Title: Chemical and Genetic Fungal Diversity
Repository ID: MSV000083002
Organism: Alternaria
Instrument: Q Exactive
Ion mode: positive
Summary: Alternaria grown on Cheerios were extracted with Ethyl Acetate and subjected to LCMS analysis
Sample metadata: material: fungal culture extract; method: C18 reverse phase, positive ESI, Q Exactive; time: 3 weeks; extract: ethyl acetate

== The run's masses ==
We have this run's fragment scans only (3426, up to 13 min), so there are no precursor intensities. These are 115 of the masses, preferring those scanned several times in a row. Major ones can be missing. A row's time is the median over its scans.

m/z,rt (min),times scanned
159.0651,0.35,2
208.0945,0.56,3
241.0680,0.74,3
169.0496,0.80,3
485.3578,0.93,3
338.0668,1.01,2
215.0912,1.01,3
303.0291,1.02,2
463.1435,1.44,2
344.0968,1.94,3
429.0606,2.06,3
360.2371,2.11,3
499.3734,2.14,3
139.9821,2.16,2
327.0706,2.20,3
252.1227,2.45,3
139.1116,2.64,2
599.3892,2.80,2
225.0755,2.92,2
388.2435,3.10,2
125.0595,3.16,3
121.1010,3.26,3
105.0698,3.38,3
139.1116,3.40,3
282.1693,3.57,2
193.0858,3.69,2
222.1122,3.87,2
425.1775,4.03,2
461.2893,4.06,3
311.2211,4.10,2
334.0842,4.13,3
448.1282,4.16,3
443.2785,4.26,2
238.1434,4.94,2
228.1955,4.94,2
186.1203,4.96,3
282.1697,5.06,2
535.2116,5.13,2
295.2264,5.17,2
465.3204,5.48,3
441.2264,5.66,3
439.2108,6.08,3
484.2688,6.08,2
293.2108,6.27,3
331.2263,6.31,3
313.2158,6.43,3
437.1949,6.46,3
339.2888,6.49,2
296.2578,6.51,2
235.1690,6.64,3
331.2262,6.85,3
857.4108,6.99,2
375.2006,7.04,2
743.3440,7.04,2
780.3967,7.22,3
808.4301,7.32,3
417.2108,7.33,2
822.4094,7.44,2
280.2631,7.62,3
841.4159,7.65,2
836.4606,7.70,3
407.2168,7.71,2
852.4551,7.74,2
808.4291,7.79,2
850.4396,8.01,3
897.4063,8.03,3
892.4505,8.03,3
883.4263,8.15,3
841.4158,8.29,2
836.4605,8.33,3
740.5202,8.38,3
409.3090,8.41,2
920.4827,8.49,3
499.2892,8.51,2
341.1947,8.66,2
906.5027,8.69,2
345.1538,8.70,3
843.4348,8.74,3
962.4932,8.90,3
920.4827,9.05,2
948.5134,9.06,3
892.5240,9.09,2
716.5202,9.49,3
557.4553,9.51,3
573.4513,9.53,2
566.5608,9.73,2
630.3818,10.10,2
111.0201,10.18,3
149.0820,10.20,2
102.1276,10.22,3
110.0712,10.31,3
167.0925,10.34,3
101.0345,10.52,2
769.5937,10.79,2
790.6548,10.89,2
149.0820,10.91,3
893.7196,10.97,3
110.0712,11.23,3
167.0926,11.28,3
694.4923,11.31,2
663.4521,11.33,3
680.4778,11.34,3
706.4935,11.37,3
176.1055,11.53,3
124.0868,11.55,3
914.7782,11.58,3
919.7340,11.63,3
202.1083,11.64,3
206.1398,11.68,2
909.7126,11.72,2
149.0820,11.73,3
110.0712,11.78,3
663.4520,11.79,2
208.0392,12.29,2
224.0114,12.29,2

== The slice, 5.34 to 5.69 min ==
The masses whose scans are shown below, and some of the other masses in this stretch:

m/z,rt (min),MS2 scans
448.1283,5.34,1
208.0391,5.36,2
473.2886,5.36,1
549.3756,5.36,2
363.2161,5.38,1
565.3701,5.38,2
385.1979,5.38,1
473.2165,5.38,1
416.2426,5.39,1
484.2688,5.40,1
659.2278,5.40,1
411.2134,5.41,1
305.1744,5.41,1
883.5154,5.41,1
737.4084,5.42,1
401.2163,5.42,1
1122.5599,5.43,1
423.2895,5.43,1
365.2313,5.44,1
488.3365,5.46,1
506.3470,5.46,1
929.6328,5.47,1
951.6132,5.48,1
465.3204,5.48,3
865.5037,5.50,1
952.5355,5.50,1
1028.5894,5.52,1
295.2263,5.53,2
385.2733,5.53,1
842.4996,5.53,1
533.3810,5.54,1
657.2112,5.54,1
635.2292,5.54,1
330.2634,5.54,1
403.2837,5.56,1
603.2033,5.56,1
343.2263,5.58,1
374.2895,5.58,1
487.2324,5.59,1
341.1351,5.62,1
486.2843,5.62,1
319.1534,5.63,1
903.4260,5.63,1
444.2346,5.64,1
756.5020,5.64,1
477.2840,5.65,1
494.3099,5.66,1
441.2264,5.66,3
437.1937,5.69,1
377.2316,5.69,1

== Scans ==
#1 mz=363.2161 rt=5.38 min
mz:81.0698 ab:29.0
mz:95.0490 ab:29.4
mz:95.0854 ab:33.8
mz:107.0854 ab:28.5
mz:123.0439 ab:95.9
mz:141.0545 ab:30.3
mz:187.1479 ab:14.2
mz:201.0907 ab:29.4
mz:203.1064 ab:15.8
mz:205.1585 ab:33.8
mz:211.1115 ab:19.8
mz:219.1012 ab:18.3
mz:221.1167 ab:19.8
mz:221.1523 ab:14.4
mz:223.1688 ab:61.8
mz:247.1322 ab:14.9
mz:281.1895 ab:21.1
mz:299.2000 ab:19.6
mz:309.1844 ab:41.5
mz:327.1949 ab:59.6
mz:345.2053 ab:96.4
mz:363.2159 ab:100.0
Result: Likely formula C21H30O5 ([M+H]+, ion C21H31O5+). Estimated probability 0.97. Likely class: Prenol lipids.
Ranked candidates for C21H30O5 [M+H]+:
  Tricycloalternarene K, CC(CCCC(C)C1=CCC2(C)OC3=C(CC12)C(=O)CCC3O)C(=O)O (0.08)
  CC(CCCC(C)C1=CCC2(C)OC3=C(CC12)C(=O)C(O)CC3)C(=O)O (0.04)
  CC(C=O)=CCCC(C)C1=CCC(C)(O)C1CC1=C(O)CCC(O)C1=O (0.03)
  none of these (0.85)
Peak formulas, by exact mass:
  363.2159: C21H31O5+ (precursor)
  345.2053: C21H29O4+ (loss of H2O)
  327.1949: C21H27O3+ (loss of 2 H2O)
  309.1844: C21H25O2+ (loss of 3 H2O)
  299.2000: C20H27O2+ (loss of CH2O2 + H2O)
  281.1895: C20H25O+
  247.1322: C15H19O3+
  223.1688: C14H23O2+
  221.1167: C13H17O3+
  219.1012: C13H15O3+
  205.1585: C14H21O+
  203.1064: C13H15O2+
  201.0907: C13H13O2+
  187.1479: C14H19+
  141.0545: C7H9O3+
  123.0439: C7H7O2+
  107.0854: C8H11+
  95.0854: C7H11+
  95.0490: C6H7O+
  81.0698: C6H9+

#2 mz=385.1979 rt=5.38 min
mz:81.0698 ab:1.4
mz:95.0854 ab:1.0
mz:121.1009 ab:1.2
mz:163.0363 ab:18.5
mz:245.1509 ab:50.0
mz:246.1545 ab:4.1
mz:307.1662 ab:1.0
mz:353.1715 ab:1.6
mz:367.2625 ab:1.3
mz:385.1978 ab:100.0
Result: Comes out with scan 1, and together they fit one molecule, C21H30O5, as [M+H]+ there and [M+Na]+ here. That would make the ion C21H30NaO5+.
Ranked candidates for C21H30O5 [M+Na]+:
  Talarolutin A, CC1CC(=O)C2=C(O1)OC1(C)CCC3C(C)(C)C(O)CC(=O)C3(C)C1C2 (0.06)
  CC1CC(=O)C2=C(O1)OC1(C)CCC3(O)C(C)(C)CCC(=O)C3(C)C1C2 (0.04)
  none of these (0.90)
Peak formulas, by exact mass:
  385.1978: C21H30NaO5+ (precursor)
  245.1509: C14H22NaO2+
  163.0363: C7H8NaO3+

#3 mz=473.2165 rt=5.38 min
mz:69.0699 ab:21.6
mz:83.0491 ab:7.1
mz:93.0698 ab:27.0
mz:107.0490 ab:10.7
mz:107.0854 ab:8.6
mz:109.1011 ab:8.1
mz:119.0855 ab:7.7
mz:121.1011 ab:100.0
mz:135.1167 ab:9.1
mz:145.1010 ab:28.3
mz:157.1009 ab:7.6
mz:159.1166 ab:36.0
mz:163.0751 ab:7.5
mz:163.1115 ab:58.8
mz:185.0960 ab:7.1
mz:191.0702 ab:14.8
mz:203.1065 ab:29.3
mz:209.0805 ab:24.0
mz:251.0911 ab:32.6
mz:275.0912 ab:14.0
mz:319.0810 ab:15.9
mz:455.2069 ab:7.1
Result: Composition C26H33O8+; not identified further. Estimated probability 0.93.
Peak formulas, by exact mass:
  455.2069: C26H31O7+ (loss of H2O)
  319.0810: C16H15O7+
  275.0912: C15H15O5+
  251.0911: C13H15O5+
  209.0805: C11H13O4+
  203.1065: C13H15O2+
  191.0702: C11H11O3+
  185.0960: C13H13O+
  163.1115: C11H15O+
  163.0751: C10H11O2+
  159.1166: C12H15+
  157.1009: C12H13+
  145.1010: C11H13+
  135.1167: C10H15+
  121.1011: C9H13+
  119.0855: C9H11+
  109.1011: C8H13+
  107.0854: C8H11+
  107.0490: C7H7O+
  93.0698: C7H9+
  83.0491: C5H7O+
  69.0699: C5H9+

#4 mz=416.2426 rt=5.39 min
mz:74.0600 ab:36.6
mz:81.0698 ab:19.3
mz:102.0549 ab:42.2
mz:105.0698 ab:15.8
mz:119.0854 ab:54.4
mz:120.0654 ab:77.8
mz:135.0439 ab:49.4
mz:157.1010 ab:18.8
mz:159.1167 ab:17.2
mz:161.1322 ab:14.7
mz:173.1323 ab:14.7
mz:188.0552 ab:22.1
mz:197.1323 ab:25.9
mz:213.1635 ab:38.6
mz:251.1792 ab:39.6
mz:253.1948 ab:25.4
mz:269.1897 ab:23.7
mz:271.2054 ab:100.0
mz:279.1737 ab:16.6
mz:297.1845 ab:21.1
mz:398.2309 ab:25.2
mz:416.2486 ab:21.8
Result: Composition C24H34NO5+; not identified further. Estimated probability 0.99.
Peak formulas, by exact mass:
  398.2309: C24H32NO4+ (loss of H2O)
  297.1845: C20H25O2+
  279.1737: C20H23O+
  271.2054: C19H27O+
  269.1897: C19H25O+
  253.1948: C19H25+
  251.1792: C19H23+
  213.1635: C16H21+
  197.1323: C15H17+
  188.0552: C7H10NO5+
  173.1323: C13H17+
  161.1322: C12H17+
  159.1167: C12H15+
  157.1010: C12H13+
  135.0439: C8H7O2+
  120.0654: C4H10NO3+
  119.0854: C9H11+
  105.0698: C8H9+
  102.0549: C4H8NO2+
  81.0698: C6H9+
  74.0600: C3H8NO+

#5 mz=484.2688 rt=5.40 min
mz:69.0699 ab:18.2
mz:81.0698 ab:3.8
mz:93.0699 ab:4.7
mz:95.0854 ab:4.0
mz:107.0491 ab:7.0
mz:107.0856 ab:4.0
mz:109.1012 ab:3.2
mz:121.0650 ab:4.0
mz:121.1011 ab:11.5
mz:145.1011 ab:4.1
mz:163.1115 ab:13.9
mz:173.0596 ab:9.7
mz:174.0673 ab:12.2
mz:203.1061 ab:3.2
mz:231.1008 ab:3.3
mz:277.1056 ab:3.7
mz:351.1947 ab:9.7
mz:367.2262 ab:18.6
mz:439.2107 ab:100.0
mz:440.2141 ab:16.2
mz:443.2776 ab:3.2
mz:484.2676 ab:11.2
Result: Ion formula probably C28H38NO6+. A better scan would help confirm this. Estimated probability 0.80.
Peak formulas, by exact mass:
  484.2676: C28H38NO6+ (precursor)
  439.2107: C26H31O6+ (loss of C2H7N)
  367.2262: C24H31O3+
  351.1947: C23H27O3+
  174.0673: C11H10O2+•
  173.0596: C11H9O2+
  163.1115: C11H15O+
  145.1011: C11H13+
  121.1011: C9H13+
  121.0650: C8H9O+
  107.0491: C7H7O+
  93.0699: C7H9+
  69.0699: C5H9+

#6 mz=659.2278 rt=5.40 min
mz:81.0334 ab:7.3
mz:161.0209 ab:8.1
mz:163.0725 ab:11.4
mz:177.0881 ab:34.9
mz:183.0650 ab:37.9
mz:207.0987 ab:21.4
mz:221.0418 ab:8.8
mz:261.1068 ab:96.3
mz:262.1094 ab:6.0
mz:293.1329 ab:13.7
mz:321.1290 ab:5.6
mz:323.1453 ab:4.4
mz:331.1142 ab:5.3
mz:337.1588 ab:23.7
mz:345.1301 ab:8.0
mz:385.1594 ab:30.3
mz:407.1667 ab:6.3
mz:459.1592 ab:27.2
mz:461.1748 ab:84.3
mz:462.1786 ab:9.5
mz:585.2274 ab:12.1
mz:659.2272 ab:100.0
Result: Mass differences fit C2H2O3 to 585.2274. Small ions: 81.0334 C5H5O+. No confident formula. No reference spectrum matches.

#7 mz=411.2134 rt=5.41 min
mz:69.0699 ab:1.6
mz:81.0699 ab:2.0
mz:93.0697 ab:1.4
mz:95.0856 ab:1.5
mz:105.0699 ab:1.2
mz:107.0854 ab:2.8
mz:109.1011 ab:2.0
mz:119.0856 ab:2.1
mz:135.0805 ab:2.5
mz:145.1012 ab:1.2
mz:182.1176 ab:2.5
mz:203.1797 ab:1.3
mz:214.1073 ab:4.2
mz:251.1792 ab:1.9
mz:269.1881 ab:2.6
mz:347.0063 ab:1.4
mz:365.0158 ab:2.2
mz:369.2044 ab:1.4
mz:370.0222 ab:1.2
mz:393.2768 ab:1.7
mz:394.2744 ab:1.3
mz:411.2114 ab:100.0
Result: Likely formula C23H32O5 ([M+Na]+, ion C23H32NaO5+). A better scan would help confirm this. Estimated probability 0.86.
Ranked candidates for C23H32O5 [M+Na]+:
  Tricycloalternarene b, CC(=O)OCC(C)=CCCC(C)C1=CCC2(C)OC3=C(CC12)C(=O)C(O)CC3 (0.10)
  none of these (0.90)
Peak formulas, by exact mass:
  411.2114: C23H32NaO5+ (precursor)
  369.2044: C23H29O4+
  269.1881: C17H26NaO+
  251.1792: C19H23+
  203.1797: C15H23+
  145.1012: C11H13+
  135.0805: C9H11O+
  119.0856: C9H11+
  109.1011: C8H13+
  107.0854: C8H11+
  105.0699: C8H9+
  95.0856: C7H11+
  93.0697: C7H9+
  81.0699: C6H9+
  69.0699: C5H9+

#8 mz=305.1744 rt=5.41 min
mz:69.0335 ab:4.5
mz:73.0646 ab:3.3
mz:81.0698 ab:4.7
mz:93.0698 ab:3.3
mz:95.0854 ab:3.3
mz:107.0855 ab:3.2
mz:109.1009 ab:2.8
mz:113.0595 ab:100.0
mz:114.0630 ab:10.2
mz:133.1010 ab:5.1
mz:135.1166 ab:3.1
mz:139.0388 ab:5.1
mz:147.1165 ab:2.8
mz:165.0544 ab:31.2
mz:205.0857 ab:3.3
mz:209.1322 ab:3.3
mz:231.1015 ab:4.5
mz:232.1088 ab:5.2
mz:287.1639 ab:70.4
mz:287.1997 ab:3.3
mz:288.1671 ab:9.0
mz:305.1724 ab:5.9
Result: Composition C18H25O4+; not identified further. Estimated probability 1.00.
Peak formulas, by exact mass:
  305.1724: C18H25O4+ (precursor)
  287.1639: C18H23O3+ (loss of H2O)
  231.1015: C14H15O3+ (loss of C4H10O)
  165.0544: C9H9O3+
  139.0388: C7H7O3+
  133.1010: C10H13+
  113.0595: C6H9O2+
  81.0698: C6H9+
  69.0335: C4H5O+

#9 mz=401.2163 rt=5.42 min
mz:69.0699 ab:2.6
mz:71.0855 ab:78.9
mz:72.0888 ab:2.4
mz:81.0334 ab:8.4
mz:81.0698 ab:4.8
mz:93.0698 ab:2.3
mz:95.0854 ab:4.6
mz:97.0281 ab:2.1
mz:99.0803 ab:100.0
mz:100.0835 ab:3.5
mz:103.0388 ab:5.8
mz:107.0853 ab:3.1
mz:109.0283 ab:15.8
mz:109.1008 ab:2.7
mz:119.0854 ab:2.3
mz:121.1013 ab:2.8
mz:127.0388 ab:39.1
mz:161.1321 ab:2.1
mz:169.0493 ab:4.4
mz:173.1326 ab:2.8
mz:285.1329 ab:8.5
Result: Likely formula C20H32O8 ([M+H]+, ion C20H33O8+). Estimated probability 0.72.
Peak formulas, by exact mass:
  285.1329: C14H21O6+
  169.0493: C8H9O4+
  127.0388: C6H7O3+
  109.0283: C6H5O2+
  103.0388: C4H7O3+
  99.0803: C6H11O+
  95.0854: C7H11+
  81.0698: C6H9+
  81.0334: C5H5O+
  71.0855: C5H11+

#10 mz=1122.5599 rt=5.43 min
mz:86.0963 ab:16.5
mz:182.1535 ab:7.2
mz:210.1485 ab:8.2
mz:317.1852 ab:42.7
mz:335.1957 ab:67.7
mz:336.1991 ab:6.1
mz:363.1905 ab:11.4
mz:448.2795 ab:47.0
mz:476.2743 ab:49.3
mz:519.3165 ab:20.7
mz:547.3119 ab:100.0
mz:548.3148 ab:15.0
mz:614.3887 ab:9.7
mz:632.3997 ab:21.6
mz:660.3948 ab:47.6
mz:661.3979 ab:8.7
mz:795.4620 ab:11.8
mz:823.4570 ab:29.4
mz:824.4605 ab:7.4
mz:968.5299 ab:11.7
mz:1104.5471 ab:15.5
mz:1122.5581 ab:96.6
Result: Mass differences fit H2O to 1104.5471. Small ions: 86.0963 C5H12N+. Commonly read as 86.0963 (leucine or isoleucine immonium), though other structures fit. No confident formula. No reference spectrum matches.

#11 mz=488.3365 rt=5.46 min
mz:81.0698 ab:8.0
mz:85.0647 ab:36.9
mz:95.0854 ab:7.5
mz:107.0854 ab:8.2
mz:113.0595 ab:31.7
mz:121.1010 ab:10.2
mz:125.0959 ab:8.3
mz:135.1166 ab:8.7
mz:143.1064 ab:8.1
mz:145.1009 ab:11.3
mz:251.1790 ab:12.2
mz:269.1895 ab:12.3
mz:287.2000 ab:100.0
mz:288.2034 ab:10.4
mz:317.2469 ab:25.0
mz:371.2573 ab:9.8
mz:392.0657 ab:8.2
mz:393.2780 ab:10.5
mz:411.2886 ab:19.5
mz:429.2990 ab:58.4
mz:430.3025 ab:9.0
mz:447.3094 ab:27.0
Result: Composition C29H46NO5+; not identified further. This ion alone may not settle the call. Estimated probability 0.92.
Peak formulas, by exact mass:
  447.3094: C27H43O5+ (loss of C2H3N)
  429.2990: C27H41O4+ (loss of C2H5NO)
  411.2886: C27H39O3+ (loss of C2H7NO2)
  393.2780: C27H37O2+
  371.2573: C24H35O3+
  317.2469: C21H33O2+
  287.2000: C19H27O2+
  269.1895: C19H25O+
  251.1790: C19H23+
  145.1009: C11H13+
  143.1064: C8H15O2+
  135.1166: C10H15+
  125.0959: C8H13O+
  121.1010: C9H13+
  113.0595: C6H9O2+
  107.0854: C8H11+
  95.0854: C7H11+
  85.0647: C5H9O+
  81.0698: C6H9+

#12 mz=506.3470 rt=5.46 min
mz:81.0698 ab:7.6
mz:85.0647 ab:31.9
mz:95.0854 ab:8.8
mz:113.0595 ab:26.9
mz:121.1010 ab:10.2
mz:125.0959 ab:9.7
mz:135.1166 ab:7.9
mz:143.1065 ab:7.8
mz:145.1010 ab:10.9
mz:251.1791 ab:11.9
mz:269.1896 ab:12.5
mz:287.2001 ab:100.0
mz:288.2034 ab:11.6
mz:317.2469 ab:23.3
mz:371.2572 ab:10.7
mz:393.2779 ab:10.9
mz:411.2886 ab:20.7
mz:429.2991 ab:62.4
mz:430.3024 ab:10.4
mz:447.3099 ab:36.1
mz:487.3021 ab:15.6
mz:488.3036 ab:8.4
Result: Likely formula C29H44O6 ([M+NH4]+, ion C29H48NO6+). Estimated probability 0.81.
Ranked candidates for C29H44O6 [M+NH4]+:
  CC(=O)OC1CC(C)COC12OC1CC3C4CC(=O)C5CC(O)CCC5(C)C4CCC3(C)C1C2C (0.16)
  none of these (0.84)
Peak formulas, by exact mass:
  447.3099: C27H43O5+ (loss of C2H5NO)
  429.2991: C27H41O4+ (loss of C2H7NO2)
  411.2886: C27H39O3+
  393.2779: C27H37O2+
  371.2572: C24H35O3+
  317.2469: C21H33O2+
  287.2001: C19H27O2+
  269.1896: C19H25O+
  251.1791: C19H23+
  145.1010: C11H13+
  143.1065: C8H15O2+
  135.1166: C10H15+
  125.0959: C8H13O+
  121.1010: C9H13+
  113.0595: C6H9O2+
  95.0854: C7H11+
  85.0647: C5H9O+
  81.0698: C6H9+

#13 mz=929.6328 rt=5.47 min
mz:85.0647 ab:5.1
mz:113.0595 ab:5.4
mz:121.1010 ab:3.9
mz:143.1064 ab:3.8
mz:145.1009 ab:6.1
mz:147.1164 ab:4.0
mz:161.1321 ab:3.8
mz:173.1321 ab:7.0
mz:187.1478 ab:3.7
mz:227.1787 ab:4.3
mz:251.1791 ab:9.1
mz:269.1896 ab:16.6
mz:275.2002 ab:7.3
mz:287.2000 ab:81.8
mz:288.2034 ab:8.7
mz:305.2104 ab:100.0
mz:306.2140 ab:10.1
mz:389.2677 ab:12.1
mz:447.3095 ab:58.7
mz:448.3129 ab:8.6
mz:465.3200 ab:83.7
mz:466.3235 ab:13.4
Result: Composition C54H89O12+; not identified further. Estimated probability 0.95.
Peak formulas, by exact mass:
  465.3200: C27H45O6+
  447.3095: C27H43O5+
  389.2677: C24H37O4+
  305.2104: C19H29O3+
  287.2000: C19H27O2+
  275.2002: C18H27O2+
  269.1896: C19H25O+
  251.1791: C19H23+
  227.1787: C17H23+
  173.1321: C13H17+
  145.1009: C11H13+
  113.0595: C6H9O2+
  85.0647: C5H9O+

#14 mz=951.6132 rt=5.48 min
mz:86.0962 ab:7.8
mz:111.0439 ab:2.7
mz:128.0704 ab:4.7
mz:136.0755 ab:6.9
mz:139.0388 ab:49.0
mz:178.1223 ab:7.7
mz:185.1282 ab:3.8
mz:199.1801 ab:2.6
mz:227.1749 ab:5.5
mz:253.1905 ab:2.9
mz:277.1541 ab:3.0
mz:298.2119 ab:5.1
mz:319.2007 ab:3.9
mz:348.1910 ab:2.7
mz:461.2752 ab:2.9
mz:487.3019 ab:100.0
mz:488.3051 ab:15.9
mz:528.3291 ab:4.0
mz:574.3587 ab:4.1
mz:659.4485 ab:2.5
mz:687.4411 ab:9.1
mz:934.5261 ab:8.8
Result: Composition C54H88NaO12+; not identified further. This ion alone may not settle the call. Estimated probability 0.94.
Peak formulas, by exact mass:
  687.4411: C38H64NaO9+
  487.3019: C27H44NaO6+
  139.0388: C7H7O3+

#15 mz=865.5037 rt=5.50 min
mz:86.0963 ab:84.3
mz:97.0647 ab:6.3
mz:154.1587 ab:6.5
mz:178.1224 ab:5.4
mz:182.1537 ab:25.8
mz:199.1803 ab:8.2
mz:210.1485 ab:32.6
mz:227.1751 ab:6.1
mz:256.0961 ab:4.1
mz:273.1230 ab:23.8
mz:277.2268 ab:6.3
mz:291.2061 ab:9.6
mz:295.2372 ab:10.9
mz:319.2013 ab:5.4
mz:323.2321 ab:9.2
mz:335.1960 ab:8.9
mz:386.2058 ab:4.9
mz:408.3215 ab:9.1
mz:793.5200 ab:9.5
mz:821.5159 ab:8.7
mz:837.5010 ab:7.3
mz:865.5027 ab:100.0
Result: Mass differences fit CO2 to 821.5159. Small ions: 154.1587 C10H20N+, 97.0647 C6H9O+, 86.0963 C5H12N+. Commonly read as 86.0963 (leucine or isoleucine immonium), though other structures fit. No confident formula. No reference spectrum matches.

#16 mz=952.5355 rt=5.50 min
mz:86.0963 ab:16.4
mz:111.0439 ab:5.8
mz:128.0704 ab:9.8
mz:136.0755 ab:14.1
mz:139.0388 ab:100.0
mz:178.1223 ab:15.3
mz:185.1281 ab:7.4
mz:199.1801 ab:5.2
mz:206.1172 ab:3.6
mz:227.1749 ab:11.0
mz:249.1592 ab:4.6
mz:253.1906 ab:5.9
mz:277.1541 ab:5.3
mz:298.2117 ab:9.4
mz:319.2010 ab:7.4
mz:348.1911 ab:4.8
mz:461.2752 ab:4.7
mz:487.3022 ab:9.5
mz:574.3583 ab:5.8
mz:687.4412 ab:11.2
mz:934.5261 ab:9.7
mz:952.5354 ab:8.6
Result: Small ions: 139.0388 C7H7O3+, 136.0755 C8H10NO+, 128.0704 C6H10NO2+, 111.0439 C6H7O2+, 86.0963 C5H12N+. Commonly read as 86.0963 (leucine or isoleucine immonium), though other structures fit. No confident formula. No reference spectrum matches.

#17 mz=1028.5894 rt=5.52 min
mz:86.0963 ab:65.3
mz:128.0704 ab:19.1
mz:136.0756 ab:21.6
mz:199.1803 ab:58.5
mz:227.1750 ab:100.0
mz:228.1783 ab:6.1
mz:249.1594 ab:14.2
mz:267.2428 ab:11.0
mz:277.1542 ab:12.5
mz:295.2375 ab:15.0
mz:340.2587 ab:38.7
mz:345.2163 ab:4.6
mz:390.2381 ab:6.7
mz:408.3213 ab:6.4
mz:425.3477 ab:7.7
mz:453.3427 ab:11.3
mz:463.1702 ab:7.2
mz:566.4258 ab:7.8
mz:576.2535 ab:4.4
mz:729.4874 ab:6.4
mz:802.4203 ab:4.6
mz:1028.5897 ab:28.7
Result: Small ions: 136.0756 C8H10NO+, 128.0704 C6H10NO2+, 86.0963 C5H12N+. Commonly read as 136.0756 (tyrosine immonium), 86.0963 (leucine or isoleucine immonium), though other structures fit. No confident formula. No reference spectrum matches.

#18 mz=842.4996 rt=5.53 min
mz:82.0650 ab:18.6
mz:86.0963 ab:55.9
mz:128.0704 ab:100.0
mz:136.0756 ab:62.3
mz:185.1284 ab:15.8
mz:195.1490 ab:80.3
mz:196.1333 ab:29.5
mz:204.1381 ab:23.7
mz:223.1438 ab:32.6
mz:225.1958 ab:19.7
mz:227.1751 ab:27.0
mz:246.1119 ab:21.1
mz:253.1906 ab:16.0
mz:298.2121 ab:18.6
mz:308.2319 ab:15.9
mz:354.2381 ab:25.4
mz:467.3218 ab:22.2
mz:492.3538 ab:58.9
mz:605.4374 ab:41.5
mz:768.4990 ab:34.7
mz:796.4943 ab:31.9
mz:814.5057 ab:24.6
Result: Mass differences fit CO to 814.5057, CH2O2 to 796.4943, C2H2O3 to 768.4990. Small ions: 136.0756 C8H10NO+, 128.0704 C6H10NO2+, 86.0963 C5H12N+, 82.0650 C5H8N+. Commonly read as 136.0756 (tyrosine immonium), 86.0963 (leucine or isoleucine immonium), though other structures fit. No confident formula. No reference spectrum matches.

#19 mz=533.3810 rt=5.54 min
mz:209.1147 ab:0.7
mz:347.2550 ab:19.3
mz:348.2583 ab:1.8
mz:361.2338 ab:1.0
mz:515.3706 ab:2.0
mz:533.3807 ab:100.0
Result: Likely formula C30H54O6 ([M+Na]+, ion C30H54NaO6+). Estimated probability 0.99. Likely class: Prenol lipids.
Peak formulas, by exact mass:
  533.3807: C30H54NaO6+ (precursor)
  515.3706: C30H52NaO5+ (loss of H2O)
  361.2338: C20H34NaO4+
  347.2550: C20H36NaO3+

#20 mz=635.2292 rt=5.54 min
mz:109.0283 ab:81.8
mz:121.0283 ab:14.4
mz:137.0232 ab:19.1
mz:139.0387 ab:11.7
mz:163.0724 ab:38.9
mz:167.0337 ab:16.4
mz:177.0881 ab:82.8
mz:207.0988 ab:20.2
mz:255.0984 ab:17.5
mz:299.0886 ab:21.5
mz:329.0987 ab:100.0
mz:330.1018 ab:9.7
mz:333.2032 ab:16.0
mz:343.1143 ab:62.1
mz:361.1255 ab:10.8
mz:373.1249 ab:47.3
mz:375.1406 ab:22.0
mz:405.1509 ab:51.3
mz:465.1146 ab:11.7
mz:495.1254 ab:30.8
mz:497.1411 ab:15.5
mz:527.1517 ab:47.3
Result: Small ions: 139.0387 C7H7O3+, 109.0283 C6H5O2+. No confident formula. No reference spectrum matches.

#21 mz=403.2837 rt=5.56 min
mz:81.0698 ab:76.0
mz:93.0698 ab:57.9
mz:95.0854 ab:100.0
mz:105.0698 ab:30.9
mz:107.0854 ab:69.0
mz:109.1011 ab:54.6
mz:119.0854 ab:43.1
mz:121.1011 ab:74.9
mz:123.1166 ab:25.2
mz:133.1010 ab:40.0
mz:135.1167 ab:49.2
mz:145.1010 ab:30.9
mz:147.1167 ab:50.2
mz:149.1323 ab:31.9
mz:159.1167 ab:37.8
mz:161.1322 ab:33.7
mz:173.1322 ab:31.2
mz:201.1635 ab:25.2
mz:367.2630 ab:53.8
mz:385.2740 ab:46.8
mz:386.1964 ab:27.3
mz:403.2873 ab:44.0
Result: [M+H]+ of C25H38O4; best candidate, uncertain: terpestacin, CC1=CCC2(C)C(=O)C(O)=C(C(C)CO)C2CC=C(C)C(O)CCC(C)=CCC1. Estimated probability 0.51.
Ranked candidates for C25H38O4 [M+H]+:
  terpestacin, CC1=CCC2(C)C(=O)C(O)=C(C(C)CO)C2CC=C(C)C(O)CCC(C)=CCC1 (0.51)
  none of these (0.49)
Peak formulas, by exact mass:
  403.2873: C25H39O4+ (precursor)
  385.2740: C25H37O3+ (loss of H2O)
  367.2630: C25H35O2+ (loss of 2 H2O)
  201.1635: C15H21+
  173.1322: C13H17+
  161.1322: C12H17+
  159.1167: C12H15+
  149.1323: C11H17+
  147.1167: C11H15+
  145.1010: C11H13+
  135.1167: C10H15+
  133.1010: C10H13+
  123.1166: C9H15+
  121.1011: C9H13+
  119.0854: C9H11+
  109.1011: C8H13+
  107.0854: C8H11+
  105.0698: C8H9+
  95.0854: C7H11+
  93.0698: C7H9+
  81.0698: C6H9+

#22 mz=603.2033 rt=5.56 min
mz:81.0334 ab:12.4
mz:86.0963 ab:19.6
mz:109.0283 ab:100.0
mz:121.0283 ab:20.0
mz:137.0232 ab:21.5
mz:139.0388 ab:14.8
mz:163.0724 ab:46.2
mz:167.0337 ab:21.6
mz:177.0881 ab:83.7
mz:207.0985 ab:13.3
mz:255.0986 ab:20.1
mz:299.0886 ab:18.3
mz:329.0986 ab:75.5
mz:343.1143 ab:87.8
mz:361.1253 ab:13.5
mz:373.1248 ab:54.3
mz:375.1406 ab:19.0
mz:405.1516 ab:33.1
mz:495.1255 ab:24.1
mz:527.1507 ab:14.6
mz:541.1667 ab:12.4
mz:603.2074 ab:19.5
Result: Small ions: 139.0388 C7H7O3+, 109.0283 C6H5O2+, 86.0963 C5H12N+, 81.0334 C5H5O+. Commonly read as 86.0963 (leucine or isoleucine immonium), though other structures fit. No confident formula. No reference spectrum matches.

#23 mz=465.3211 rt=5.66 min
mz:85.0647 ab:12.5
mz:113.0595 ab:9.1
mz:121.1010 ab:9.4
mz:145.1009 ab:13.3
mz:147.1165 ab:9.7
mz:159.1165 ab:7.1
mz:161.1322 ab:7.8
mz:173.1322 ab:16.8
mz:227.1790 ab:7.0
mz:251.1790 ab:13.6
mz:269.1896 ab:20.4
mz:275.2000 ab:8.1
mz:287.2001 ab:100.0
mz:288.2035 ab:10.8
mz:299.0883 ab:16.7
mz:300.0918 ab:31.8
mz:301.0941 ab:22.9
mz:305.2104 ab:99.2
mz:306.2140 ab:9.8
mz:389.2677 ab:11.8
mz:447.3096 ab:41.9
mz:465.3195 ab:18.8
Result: Likely formula C27H44O6 ([M+H]+, ion C27H45O6+). Estimated probability 0.99. Likely class: Steroids and steroid derivatives.
Peak formulas, by exact mass:
  465.3195: C27H45O6+ (precursor)
  447.3096: C27H43O5+ (loss of H2O)
  389.2677: C24H37O4+ (loss of C3H8O2)
  305.2104: C19H29O3+
  287.2001: C19H27O2+
  275.2000: C18H27O2+
  251.1790: C19H23+
  227.1790: C17H23+
  173.1322: C13H17+
  161.1322: C12H17+
  159.1165: C12H15+
  147.1165: C11H15+
  145.1009: C11H13+
  121.1010: C9H13+
  113.0595: C6H9O2+
  85.0647: C5H9O+

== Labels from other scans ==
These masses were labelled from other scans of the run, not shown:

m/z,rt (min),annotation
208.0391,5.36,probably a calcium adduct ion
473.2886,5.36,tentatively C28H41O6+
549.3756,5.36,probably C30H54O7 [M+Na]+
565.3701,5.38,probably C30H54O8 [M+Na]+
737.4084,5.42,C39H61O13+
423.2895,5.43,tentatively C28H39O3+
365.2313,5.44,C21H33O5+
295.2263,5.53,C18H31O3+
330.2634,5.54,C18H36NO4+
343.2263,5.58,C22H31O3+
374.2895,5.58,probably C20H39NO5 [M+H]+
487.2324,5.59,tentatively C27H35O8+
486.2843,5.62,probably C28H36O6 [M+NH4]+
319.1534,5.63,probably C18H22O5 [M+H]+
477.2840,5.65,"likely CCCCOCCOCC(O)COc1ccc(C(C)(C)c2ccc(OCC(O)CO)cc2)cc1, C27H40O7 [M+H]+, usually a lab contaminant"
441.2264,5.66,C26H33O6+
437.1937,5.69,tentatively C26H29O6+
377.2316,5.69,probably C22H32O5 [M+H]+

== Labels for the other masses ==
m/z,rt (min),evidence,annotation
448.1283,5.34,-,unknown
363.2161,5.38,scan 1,probably C21H30O5 [M+H]+
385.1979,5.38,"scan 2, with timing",probably [M+Na]+ of the molecule that gives 363.2161 (C21H30O5)
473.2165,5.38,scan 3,C26H33O8+
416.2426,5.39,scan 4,C24H34NO5+
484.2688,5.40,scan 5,tentatively C28H38NO6+
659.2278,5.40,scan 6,unknown
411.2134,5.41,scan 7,probably C23H32O5 [M+Na]+
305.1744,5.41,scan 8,C18H25O4+
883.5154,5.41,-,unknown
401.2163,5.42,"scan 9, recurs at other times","probably C20H32O8 [M+H]+ (perhaps background, or a peak's tail)"
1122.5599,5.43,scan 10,unknown
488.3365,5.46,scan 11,probably C29H46NO5+
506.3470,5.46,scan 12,probably C29H44O6 [M+NH4]+
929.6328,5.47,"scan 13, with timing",probably [2M+H]+ of the molecule that gives 465.3204 (C27H44O6)
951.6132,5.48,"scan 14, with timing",probably [2M+Na]+ of the molecule that gives 465.3204 (C27H44O6)
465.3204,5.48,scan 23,probably C27H44O6 [M+H]+
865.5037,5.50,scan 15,unknown
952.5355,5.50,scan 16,unknown
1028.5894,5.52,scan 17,unknown
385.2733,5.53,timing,probably [M+H-H2O]+ of the molecule that gives 403.2837 (tentatively terpestacin)
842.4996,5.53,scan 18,unknown
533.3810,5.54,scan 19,probably C30H54O6 [M+Na]+
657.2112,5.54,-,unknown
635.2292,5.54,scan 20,unknown
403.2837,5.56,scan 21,"tentatively terpestacin, C25H38O4 [M+H]+"
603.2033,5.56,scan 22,unknown
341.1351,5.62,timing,probably [M+Na]+ of the molecule that gives 319.1534 (C18H22O5)
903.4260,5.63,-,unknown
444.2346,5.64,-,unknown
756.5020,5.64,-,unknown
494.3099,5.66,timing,"probably [M+NH4]+ of the molecule that gives 477.2840 (C27H40O7), usually a lab contaminant"

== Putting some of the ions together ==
- At 5.38 min, 2 masses probably come from one molecule, C21H30O5: 363.2161 [M+H]+ and 385.1979 [M+Na]+.
- At 5.48 min, 3 masses probably come from one molecule, C27H44O6: 465.3204 [M+H]+, 929.6328 [2M+H]+ and 951.6132 [2M+Na]+.
- At 5.56 min, 2 masses probably come from one molecule, tentatively terpestacin (C25H38O4): 403.2837 [M+H]+ and 385.2733 [M+H-H2O]+.
- At 5.63 min, 2 masses probably come from one molecule, C18H22O5: 319.1534 [M+H]+ and 341.1351 [M+Na]+.
- At 5.65 min, 2 masses probably come from one molecule, likely CCCCOCCOCC(O)COc1ccc(C(C)(C)c2ccc(OCC(O)CO)cc2)cc1 (C27H40O7), usually a lab contaminant: 477.2840 [M+H]+ and 494.3099 [M+NH4]+.